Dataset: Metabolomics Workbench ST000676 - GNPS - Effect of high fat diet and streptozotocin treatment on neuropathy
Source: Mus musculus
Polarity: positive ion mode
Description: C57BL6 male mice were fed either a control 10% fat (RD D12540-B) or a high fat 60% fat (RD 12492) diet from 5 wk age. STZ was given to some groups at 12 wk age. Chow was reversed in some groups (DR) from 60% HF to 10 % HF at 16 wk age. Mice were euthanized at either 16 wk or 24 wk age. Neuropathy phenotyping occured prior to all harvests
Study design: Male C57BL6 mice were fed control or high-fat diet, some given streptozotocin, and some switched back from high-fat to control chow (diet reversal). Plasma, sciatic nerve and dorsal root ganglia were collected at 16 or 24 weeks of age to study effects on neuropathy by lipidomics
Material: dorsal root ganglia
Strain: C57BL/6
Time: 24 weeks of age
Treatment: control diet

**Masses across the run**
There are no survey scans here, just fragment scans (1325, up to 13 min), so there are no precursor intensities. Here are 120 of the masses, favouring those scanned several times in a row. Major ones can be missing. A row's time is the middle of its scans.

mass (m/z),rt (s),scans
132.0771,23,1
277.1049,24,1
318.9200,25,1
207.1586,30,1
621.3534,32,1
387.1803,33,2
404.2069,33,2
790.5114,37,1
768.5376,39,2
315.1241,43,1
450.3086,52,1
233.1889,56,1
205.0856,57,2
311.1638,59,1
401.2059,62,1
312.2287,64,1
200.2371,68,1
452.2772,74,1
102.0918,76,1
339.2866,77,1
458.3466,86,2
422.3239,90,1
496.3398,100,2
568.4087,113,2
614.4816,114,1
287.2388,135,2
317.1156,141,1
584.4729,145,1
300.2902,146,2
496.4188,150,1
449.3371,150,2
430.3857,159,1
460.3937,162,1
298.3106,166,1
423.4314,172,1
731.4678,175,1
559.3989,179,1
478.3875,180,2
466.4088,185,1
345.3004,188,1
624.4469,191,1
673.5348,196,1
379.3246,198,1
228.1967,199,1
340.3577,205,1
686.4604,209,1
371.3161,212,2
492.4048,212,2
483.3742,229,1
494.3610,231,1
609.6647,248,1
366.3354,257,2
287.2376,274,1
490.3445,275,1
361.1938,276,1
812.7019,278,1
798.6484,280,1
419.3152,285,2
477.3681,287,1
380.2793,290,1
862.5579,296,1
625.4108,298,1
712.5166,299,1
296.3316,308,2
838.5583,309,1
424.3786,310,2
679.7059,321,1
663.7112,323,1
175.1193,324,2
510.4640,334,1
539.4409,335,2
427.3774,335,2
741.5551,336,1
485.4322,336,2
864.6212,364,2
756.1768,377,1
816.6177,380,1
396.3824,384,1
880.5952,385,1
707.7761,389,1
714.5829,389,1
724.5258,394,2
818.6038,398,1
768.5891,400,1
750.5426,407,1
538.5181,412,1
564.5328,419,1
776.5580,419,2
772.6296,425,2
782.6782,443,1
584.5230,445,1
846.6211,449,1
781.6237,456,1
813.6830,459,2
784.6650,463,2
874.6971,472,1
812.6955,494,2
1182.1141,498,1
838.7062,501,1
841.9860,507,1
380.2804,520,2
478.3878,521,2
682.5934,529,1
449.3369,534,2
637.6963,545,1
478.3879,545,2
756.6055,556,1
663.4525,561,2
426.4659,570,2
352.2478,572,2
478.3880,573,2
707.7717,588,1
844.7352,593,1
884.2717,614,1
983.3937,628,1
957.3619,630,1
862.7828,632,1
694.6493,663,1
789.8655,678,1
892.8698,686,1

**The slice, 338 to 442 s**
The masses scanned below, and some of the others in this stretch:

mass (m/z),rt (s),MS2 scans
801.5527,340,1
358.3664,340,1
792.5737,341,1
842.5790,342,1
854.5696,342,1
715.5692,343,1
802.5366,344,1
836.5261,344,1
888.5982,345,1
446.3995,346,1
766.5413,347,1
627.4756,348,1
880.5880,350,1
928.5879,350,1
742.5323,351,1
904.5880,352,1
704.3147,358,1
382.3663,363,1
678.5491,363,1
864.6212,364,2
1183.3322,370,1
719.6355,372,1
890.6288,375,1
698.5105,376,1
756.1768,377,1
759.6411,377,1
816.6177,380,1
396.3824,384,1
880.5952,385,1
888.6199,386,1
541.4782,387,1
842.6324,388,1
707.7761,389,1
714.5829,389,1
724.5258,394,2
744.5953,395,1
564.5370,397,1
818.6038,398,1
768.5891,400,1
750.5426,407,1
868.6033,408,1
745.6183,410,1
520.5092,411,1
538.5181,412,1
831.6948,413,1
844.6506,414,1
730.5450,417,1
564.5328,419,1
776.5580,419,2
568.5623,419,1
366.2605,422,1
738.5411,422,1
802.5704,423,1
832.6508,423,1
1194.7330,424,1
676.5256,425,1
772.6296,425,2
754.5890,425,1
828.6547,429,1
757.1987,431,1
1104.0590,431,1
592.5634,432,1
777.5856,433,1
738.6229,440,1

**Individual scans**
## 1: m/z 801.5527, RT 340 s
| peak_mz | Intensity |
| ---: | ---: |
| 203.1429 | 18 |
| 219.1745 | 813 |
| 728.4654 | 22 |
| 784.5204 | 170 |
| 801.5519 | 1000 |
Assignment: [M+NH4]+ of C48H69N3O6; best candidate, uncertain: Irganox 3114, CC(C)(C)c1cc(Cn2c(=O)n(Cc3cc(C(C)(C)C)c(O)c(C(C)(C)C)c3)c(=O)n(Cc3cc(C(C)(C)C)c(O)c(C(C)(C)C)c3)c2=O)cc(C(C)(C)C)c1O. Confidence 0.65. Class: Benzene and substituted derivatives.
Candidates for C48H69N3O6 [M+NH4]+, with the chance of each: 65% Irganox 3114, CC(C)(C)c1cc(Cn2c(=O)n(Cc3cc(C(C)(C)C)c(O)c(C(C)(C)C)c3)c(=O)n(Cc3cc(C(C)(C)C)c(O)c(C(C)(C)C)c3)c2=O)cc(C(C)(C)C)c1O; 35% other
Peak assignments: 219.1745 = C15H23O+; 801.5519 = C48H73N4O6+ precursor

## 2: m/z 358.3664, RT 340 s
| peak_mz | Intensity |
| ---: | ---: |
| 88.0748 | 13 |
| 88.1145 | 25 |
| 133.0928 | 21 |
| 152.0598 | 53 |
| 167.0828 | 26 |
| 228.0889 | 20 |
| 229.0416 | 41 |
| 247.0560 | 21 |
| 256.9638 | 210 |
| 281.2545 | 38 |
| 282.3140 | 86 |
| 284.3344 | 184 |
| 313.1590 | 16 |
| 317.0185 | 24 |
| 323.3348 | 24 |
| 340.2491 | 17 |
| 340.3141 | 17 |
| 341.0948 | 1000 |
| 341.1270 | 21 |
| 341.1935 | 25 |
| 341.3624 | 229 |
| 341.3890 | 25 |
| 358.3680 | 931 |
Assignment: Tentative composition C22H48NO2+. This scan alone may not settle the call. Some main peaks are unassigned, so the spectrum may be mixed.

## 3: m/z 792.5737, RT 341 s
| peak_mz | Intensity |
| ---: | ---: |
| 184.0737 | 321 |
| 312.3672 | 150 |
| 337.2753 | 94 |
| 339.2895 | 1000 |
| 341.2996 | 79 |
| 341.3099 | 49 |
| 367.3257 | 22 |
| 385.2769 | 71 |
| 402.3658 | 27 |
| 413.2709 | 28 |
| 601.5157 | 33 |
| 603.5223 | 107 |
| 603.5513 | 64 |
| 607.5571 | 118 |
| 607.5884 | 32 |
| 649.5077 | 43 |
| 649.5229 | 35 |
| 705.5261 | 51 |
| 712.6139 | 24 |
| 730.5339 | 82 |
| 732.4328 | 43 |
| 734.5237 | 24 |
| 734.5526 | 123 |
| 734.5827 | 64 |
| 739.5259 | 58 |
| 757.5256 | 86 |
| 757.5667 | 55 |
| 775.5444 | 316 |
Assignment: Composition C42H83NO10P+; not identified further. Confidence 1.00. Class: Glycerophospholipids.
Peak assignments: 184.0737 = C5H15NO4P+; 337.2753 = C21H37O3+; 339.2895 = C21H39O3+; 649.5077 = C39H69O7+; 730.5339 = C40H77NO8P+ (C2H6O2 lost); 739.5259 = C42H76O8P+ (2 H2O + NH3 lost); 775.5444 = C42H80O10P+ (NH3 lost)

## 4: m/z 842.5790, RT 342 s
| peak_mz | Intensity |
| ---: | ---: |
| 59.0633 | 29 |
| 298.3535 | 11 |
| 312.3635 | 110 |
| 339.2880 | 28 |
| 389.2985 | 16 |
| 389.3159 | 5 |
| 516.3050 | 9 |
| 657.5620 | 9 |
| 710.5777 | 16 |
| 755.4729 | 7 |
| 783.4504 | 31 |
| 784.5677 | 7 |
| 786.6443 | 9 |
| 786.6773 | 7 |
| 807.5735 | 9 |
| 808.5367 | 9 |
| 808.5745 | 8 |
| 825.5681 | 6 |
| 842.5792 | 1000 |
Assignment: Tentative composition C50H76N5O6+. Another ion of the same compound would help confirm this. Confidence 0.84.
Peak assignments: 312.3635 = C21H46N+; 389.2985 = C20H41N2O5+; 389.3159 = C24H41N2O2+; 516.3050 = C28H42N3O6+; 657.5620 = C46H73O2+ (C4H3N5O4 lost); 710.5777 = C46H72N5O+ (C4H4O5 lost); 755.4729 = C45H63N4O6+ (C5H13N lost); 784.5677 = C49H74N3O5+ (CH2N2O lost); 808.5367 = C49H70N5O5+; 842.5792 = C50H76N5O6+ precursor

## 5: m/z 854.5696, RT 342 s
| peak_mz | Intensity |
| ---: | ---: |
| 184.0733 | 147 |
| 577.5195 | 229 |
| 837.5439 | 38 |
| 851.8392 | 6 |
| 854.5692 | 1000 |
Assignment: Tentative composition C43H85NO13P+. Confidence 0.59.
Peak assignments: 184.0733 = C5H15NO4P+; 577.5195 = C37H69O4+; 837.5439 = C43H82O13P+ (NH3 lost); 854.5692 = C43H85NO13P+ precursor

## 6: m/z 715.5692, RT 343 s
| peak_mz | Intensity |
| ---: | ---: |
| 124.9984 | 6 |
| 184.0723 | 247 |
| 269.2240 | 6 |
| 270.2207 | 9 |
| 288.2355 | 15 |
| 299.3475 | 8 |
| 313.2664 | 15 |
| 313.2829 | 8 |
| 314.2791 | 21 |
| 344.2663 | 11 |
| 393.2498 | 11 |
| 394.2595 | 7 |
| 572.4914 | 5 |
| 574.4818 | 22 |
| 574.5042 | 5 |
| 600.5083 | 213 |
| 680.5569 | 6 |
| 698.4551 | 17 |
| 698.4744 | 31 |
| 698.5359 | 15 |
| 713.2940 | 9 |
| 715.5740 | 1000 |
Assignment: Probably SM 35:2;O2, C40H79N2O6P, as [M+H]+. Confidence 0.88.
Peak assignments: 184.0723 = C5H15NO4P+; 393.2498 = C18H38N2O5P+; 715.5740 = C40H80N2O6P+ precursor

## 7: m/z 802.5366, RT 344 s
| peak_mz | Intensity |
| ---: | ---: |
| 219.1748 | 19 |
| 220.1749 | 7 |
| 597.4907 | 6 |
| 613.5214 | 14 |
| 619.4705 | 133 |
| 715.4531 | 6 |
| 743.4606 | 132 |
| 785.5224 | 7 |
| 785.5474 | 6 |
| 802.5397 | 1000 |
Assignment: [M+Na]+ of PC 36:5, C44H78NO8P. Confidence 0.92.
Peak assignments: 219.1748 = C15H23O+; 613.5214 = C40H69O4+ (C4H9NNaO4P lost); 743.4606 = C41H69NaO8P+ (C3H9N lost); 802.5397 = C44H78NNaO8P+ precursor

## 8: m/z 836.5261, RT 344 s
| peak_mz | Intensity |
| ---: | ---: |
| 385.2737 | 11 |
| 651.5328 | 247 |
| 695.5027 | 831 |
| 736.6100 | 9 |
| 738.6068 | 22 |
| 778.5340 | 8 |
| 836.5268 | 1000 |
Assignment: Tentative composition C49H75NO8P+. Confidence 0.58. Class: Glycerophospholipids.
Peak assignments: 651.5328 = C43H71O4+ (C6H4NO4P lost); 695.5027 = C47H67O4+ (C2H8NO4P lost); 836.5268 = C49H75NO8P+ precursor

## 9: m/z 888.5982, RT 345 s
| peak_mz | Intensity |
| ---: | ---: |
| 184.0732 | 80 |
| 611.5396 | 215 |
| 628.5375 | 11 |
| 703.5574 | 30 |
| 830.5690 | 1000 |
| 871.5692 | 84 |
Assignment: Likely formula C47H83O12P ([M+NH4]+, ion C47H87NO12P+). This scan alone may not settle the call. Confidence 0.74.
Peak assignments: 184.0732 = C5H15NO4P+; 611.5396 = C41H71O3+; 830.5690 = C45H83O11P+•; 871.5692 = C47H84O12P+ (NH3 lost)

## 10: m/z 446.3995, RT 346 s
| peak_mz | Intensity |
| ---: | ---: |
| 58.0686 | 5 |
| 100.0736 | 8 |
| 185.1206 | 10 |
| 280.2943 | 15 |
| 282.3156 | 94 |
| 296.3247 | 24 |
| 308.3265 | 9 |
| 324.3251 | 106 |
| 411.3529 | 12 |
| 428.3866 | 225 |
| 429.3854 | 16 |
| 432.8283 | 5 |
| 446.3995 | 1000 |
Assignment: Composition C29H52NO2+; not identified further. Confidence 0.99.
Peak assignments: 282.3156 = C19H40N+ (C10H12O2 lost); 324.3251 = C21H42NO+ (C8H10O lost); 428.3866 = C29H50NO+ (H2O lost); 446.3995 = C29H52NO2+ precursor

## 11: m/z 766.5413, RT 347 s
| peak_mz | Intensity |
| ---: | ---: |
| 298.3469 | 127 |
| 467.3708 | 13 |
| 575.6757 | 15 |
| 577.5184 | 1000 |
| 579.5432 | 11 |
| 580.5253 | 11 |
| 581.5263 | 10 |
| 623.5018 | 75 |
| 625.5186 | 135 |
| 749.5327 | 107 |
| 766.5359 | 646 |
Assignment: Likely formula C43H76NO8P ([M+H]+, ion C43H77NO8P+). Confidence 0.73.
Peak assignments: 298.3469 = C20H44N+; 577.5184 = C37H69O4+ (C6H8NO4P lost); 625.5186 = C41H69O4+ (C2H8NO4P lost); 749.5327 = C43H76NO7P+•; 766.5359 = C43H77NO8P+ precursor

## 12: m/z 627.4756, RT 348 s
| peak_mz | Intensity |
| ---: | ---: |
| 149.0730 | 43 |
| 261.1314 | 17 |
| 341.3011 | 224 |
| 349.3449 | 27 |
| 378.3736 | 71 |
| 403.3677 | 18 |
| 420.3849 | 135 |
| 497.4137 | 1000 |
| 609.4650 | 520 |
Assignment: Tentative composition C35H67N2O5S+. Confidence 0.65.
Candidates for C35H66N2O5S [M+H]+, with the chance of each: 18% CCCCCCCCC=CCCCCCCCCCCCCCC(=O)SCCNC(=O)CCNC(=O)C(O)C(C)(C)CO (in silico); 82% other
Peak assignments: 378.3736 = C25H48NO+; 420.3849 = C27H50NO2+; 609.4650 = C35H65N2O4S+ (H2O lost)

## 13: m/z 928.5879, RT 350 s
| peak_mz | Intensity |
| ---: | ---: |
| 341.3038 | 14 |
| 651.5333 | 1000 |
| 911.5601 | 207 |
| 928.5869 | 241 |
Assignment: Tentatively the lipid PI 40:6 (C49H83O13P, [M+NH4]+). Confidence 0.58.
Peak assignments: 911.5601 = C49H84O13P+ (NH3 lost); 928.5869 = C49H87NO13P+ precursor

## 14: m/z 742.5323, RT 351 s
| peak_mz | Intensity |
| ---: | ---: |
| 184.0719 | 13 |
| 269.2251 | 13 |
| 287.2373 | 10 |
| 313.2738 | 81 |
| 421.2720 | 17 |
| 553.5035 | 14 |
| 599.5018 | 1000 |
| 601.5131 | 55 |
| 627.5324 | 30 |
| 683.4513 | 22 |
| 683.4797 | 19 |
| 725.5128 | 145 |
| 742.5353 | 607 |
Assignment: [M+NH4]+ of C41H73O8P; a weak lead is CCCCCC=CCC=CCC=CCC=CCCCC(=O)OC(COC(=O)CCCCCCCCCCCCCCC)COP(=O)(O)OCC or something close to it. Confidence 0.52. Class: Glycerophospholipids.
Peak assignments: 313.2738 = C19H37O3+; 599.5018 = C39H67O4+; 725.5128 = C41H74O8P+ (NH3 lost); 742.5353 = C41H77NO8P+ precursor

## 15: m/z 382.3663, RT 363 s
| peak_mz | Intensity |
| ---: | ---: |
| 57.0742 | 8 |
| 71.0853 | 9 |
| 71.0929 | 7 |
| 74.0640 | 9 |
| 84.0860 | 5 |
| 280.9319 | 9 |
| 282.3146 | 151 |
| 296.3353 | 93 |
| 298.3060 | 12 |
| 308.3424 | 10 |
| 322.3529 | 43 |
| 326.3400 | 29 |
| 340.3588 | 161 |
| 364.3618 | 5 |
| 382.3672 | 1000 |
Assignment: Composition C24H48NO2+; not identified further. Confidence 1.00.
Peak assignments: 71.0853 = C5H11+; 282.3146 = C19H40N+ (C5H8O2 lost); 326.3400 = C21H44NO+ (C3H4O lost); 340.3588 = C22H46NO+ (C2H2O lost); 382.3672 = C24H48NO2+ precursor

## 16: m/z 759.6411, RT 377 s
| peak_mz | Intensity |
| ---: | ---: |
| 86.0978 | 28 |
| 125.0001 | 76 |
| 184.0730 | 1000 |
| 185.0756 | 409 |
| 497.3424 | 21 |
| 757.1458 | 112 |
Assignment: [M+H]+ of SM 38:1;O2, C43H87N2O6P. Confidence 0.97.
Peak assignments: 125.0001 = C2H6O4P+; 184.0730 = C5H15NO4P+

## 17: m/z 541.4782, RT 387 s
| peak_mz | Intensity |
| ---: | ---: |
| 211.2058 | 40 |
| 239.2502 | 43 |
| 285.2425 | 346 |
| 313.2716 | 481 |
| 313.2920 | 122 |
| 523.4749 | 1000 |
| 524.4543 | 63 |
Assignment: Likely formula C33H64O5 ([M+H]+, ion C33H65O5+). Confidence 0.99. Class: Glycerolipids.
Peak assignments: 211.2058 = C14H27O+; 285.2425 = C17H33O3+; 523.4749 = C33H63O4+ (H2O lost)

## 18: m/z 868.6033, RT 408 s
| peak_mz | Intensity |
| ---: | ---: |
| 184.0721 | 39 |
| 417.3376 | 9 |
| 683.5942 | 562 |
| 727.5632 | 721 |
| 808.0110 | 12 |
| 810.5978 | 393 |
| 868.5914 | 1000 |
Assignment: PS 42:4, C48H86NO10P, [M+H]+; phosphatidylserine by its class-specific fragments.
Peak assignments: 683.5942 = C45H79O4+ (C3H8NO6P lost); 727.5632 = C42H80O7P+ (C6H7NO3 lost); 810.5978 = C46H85NO8P+ (C2H2O2 lost)

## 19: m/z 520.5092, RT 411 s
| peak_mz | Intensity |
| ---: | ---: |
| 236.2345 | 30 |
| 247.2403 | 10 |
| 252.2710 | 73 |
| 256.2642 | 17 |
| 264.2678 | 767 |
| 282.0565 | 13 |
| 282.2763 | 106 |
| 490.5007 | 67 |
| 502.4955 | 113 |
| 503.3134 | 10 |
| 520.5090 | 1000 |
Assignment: Composition C34H66NO2+; not identified further. Confidence 1.00. Class: Sphingolipids.
Peak assignments: 264.2678 = C18H34N+; 490.5007 = C33H64NO+ (CH2O lost); 502.4955 = C34H64NO+ (H2O lost); 520.5090 = C34H66NO2+ precursor

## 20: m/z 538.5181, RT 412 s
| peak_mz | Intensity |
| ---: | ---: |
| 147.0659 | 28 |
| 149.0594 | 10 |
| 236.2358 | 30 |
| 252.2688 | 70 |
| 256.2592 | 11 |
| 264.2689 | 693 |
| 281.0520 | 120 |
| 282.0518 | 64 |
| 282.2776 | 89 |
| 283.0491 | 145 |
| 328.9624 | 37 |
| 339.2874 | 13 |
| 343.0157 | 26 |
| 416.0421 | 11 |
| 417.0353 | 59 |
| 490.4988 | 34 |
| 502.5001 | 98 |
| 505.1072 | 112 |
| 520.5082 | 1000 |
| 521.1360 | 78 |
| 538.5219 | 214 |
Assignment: Fragments are those of a ceramide. Mass fits Cer 18:1;O2/16:0, C34H67NO3, as [M+H]+.
Peak assignments: 252.2688 = C17H34N+; 264.2689 = C18H34N+; 282.2776 = C18H36NO+; 502.5001 = C34H64NO+ (2 H2O lost); 520.5082 = C34H66NO2+ (H2O lost); 538.5219 = C34H68NO3+ precursor

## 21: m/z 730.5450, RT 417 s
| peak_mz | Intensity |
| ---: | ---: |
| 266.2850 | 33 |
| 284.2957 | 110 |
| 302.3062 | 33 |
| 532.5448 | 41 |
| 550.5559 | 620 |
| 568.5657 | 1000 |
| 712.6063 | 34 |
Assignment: Ranked ion formulas (unconfirmed): C40H76NO10+, score 0.41.

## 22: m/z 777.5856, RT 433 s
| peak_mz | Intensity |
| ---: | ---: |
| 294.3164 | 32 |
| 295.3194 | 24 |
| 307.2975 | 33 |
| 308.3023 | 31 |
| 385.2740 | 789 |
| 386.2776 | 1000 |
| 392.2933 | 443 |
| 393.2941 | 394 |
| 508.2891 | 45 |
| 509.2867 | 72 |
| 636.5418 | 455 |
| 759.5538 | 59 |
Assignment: Composition C44H82NaO9+; not identified further. Another ion of the same compound would help confirm this. Confidence 0.96.
Peak assignments: 386.2776 = C23H39NaO3+•; 392.2933 = C24H40O4+•

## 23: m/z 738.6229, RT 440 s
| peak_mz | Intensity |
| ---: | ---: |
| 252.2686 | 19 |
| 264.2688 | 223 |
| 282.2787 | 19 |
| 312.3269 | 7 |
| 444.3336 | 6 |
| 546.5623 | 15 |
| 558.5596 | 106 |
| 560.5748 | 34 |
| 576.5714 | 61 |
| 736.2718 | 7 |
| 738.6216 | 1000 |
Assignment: Composition C44H84NO7+; not identified further. Confidence 0.98. Class: Sphingolipids.
Peak assignments: 252.2686 = C17H34N+; 264.2688 = C18H34N+; 282.2787 = C18H36NO+; 546.5623 = C37H72NO+ (C7H12O6 lost); 558.5596 = C38H72NO+ (C6H12O6 lost); 560.5748 = C38H74NO+ (C6H10O6 lost); 576.5714 = C38H74NO2+ (C6H10O5 lost); 738.6216 = C44H84NO7+ precursor

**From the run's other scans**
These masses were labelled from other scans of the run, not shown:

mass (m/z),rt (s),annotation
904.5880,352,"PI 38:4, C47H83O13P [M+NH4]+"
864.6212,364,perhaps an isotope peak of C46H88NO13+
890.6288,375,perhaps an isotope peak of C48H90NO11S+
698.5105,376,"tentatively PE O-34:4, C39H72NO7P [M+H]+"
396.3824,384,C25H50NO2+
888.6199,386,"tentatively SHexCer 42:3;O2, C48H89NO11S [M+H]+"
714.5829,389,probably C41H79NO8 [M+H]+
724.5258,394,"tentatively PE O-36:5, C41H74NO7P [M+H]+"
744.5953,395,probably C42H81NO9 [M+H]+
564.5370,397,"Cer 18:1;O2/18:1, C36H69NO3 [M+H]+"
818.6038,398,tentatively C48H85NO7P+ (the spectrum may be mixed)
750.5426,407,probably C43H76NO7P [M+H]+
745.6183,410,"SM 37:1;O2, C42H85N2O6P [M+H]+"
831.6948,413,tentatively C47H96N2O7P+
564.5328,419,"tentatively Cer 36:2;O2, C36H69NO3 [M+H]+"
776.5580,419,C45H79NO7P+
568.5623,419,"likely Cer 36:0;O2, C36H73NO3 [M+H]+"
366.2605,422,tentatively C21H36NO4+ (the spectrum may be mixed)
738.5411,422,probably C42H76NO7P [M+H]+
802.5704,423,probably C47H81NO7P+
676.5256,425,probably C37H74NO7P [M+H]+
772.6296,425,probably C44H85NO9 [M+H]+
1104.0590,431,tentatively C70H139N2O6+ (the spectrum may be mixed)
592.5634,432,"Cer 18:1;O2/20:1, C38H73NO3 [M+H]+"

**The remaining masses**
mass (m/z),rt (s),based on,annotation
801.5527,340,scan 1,"tentatively Irganox 3114, C48H69N3O6 [M+NH4]+, usually a lab contaminant"
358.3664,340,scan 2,tentatively C22H48NO2+ (the spectrum may be mixed)
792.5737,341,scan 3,C42H83NO10P+
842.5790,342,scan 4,tentatively C50H76N5O6+
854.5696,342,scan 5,tentatively C43H85NO13P+
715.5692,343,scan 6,"likely SM 35:2;O2, C40H79N2O6P [M+H]+"
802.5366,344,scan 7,"PC 36:5, C44H78NO8P [M+Na]+"
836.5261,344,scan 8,tentatively C49H75NO8P+
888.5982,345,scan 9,probably C47H83O12P [M+NH4]+
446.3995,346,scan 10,C29H52NO2+
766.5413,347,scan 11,probably C43H76NO8P [M+H]+
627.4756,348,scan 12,tentatively C35H67N2O5S+
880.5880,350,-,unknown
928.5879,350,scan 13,"tentatively PI 40:6, C49H83O13P [M+NH4]+"
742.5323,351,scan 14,"tentatively CCCCCC=CCC=CCC=CCC=CCCCC(=O)OC(COC(=O)CCCCCCCCCCCCCCC)COP(=O)(O)OCC or an isomer, C41H73O8P [M+NH4]+"
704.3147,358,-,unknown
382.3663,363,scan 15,C24H48NO2+
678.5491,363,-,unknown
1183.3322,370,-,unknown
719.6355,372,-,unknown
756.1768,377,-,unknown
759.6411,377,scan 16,"SM 38:1;O2, C43H87N2O6P [M+H]+"
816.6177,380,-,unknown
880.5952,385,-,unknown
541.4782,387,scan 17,probably C33H64O5 [M+H]+
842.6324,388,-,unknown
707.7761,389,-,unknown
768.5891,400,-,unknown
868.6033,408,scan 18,"PS 42:4, C48H86NO10P [M+H]+"
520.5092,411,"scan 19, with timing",probably [M+H-H2O]+ of the molecule that gives 538.5181 (Cer 18:1;O2/16:0)
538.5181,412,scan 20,"Cer 18:1;O2/16:0, C34H67NO3 [M+H]+"
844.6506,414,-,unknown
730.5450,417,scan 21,unknown
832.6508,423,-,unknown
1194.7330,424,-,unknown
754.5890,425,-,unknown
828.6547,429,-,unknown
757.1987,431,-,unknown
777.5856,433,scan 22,probably C44H82NaO9+
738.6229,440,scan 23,C44H84NO7+

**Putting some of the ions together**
- At 412 s, 2 masses probably come from one molecule, Cer 18:1;O2/16:0 (C34H67NO3): 538.5181 [M+H]+ and 520.5092 [M+H-H2O]+.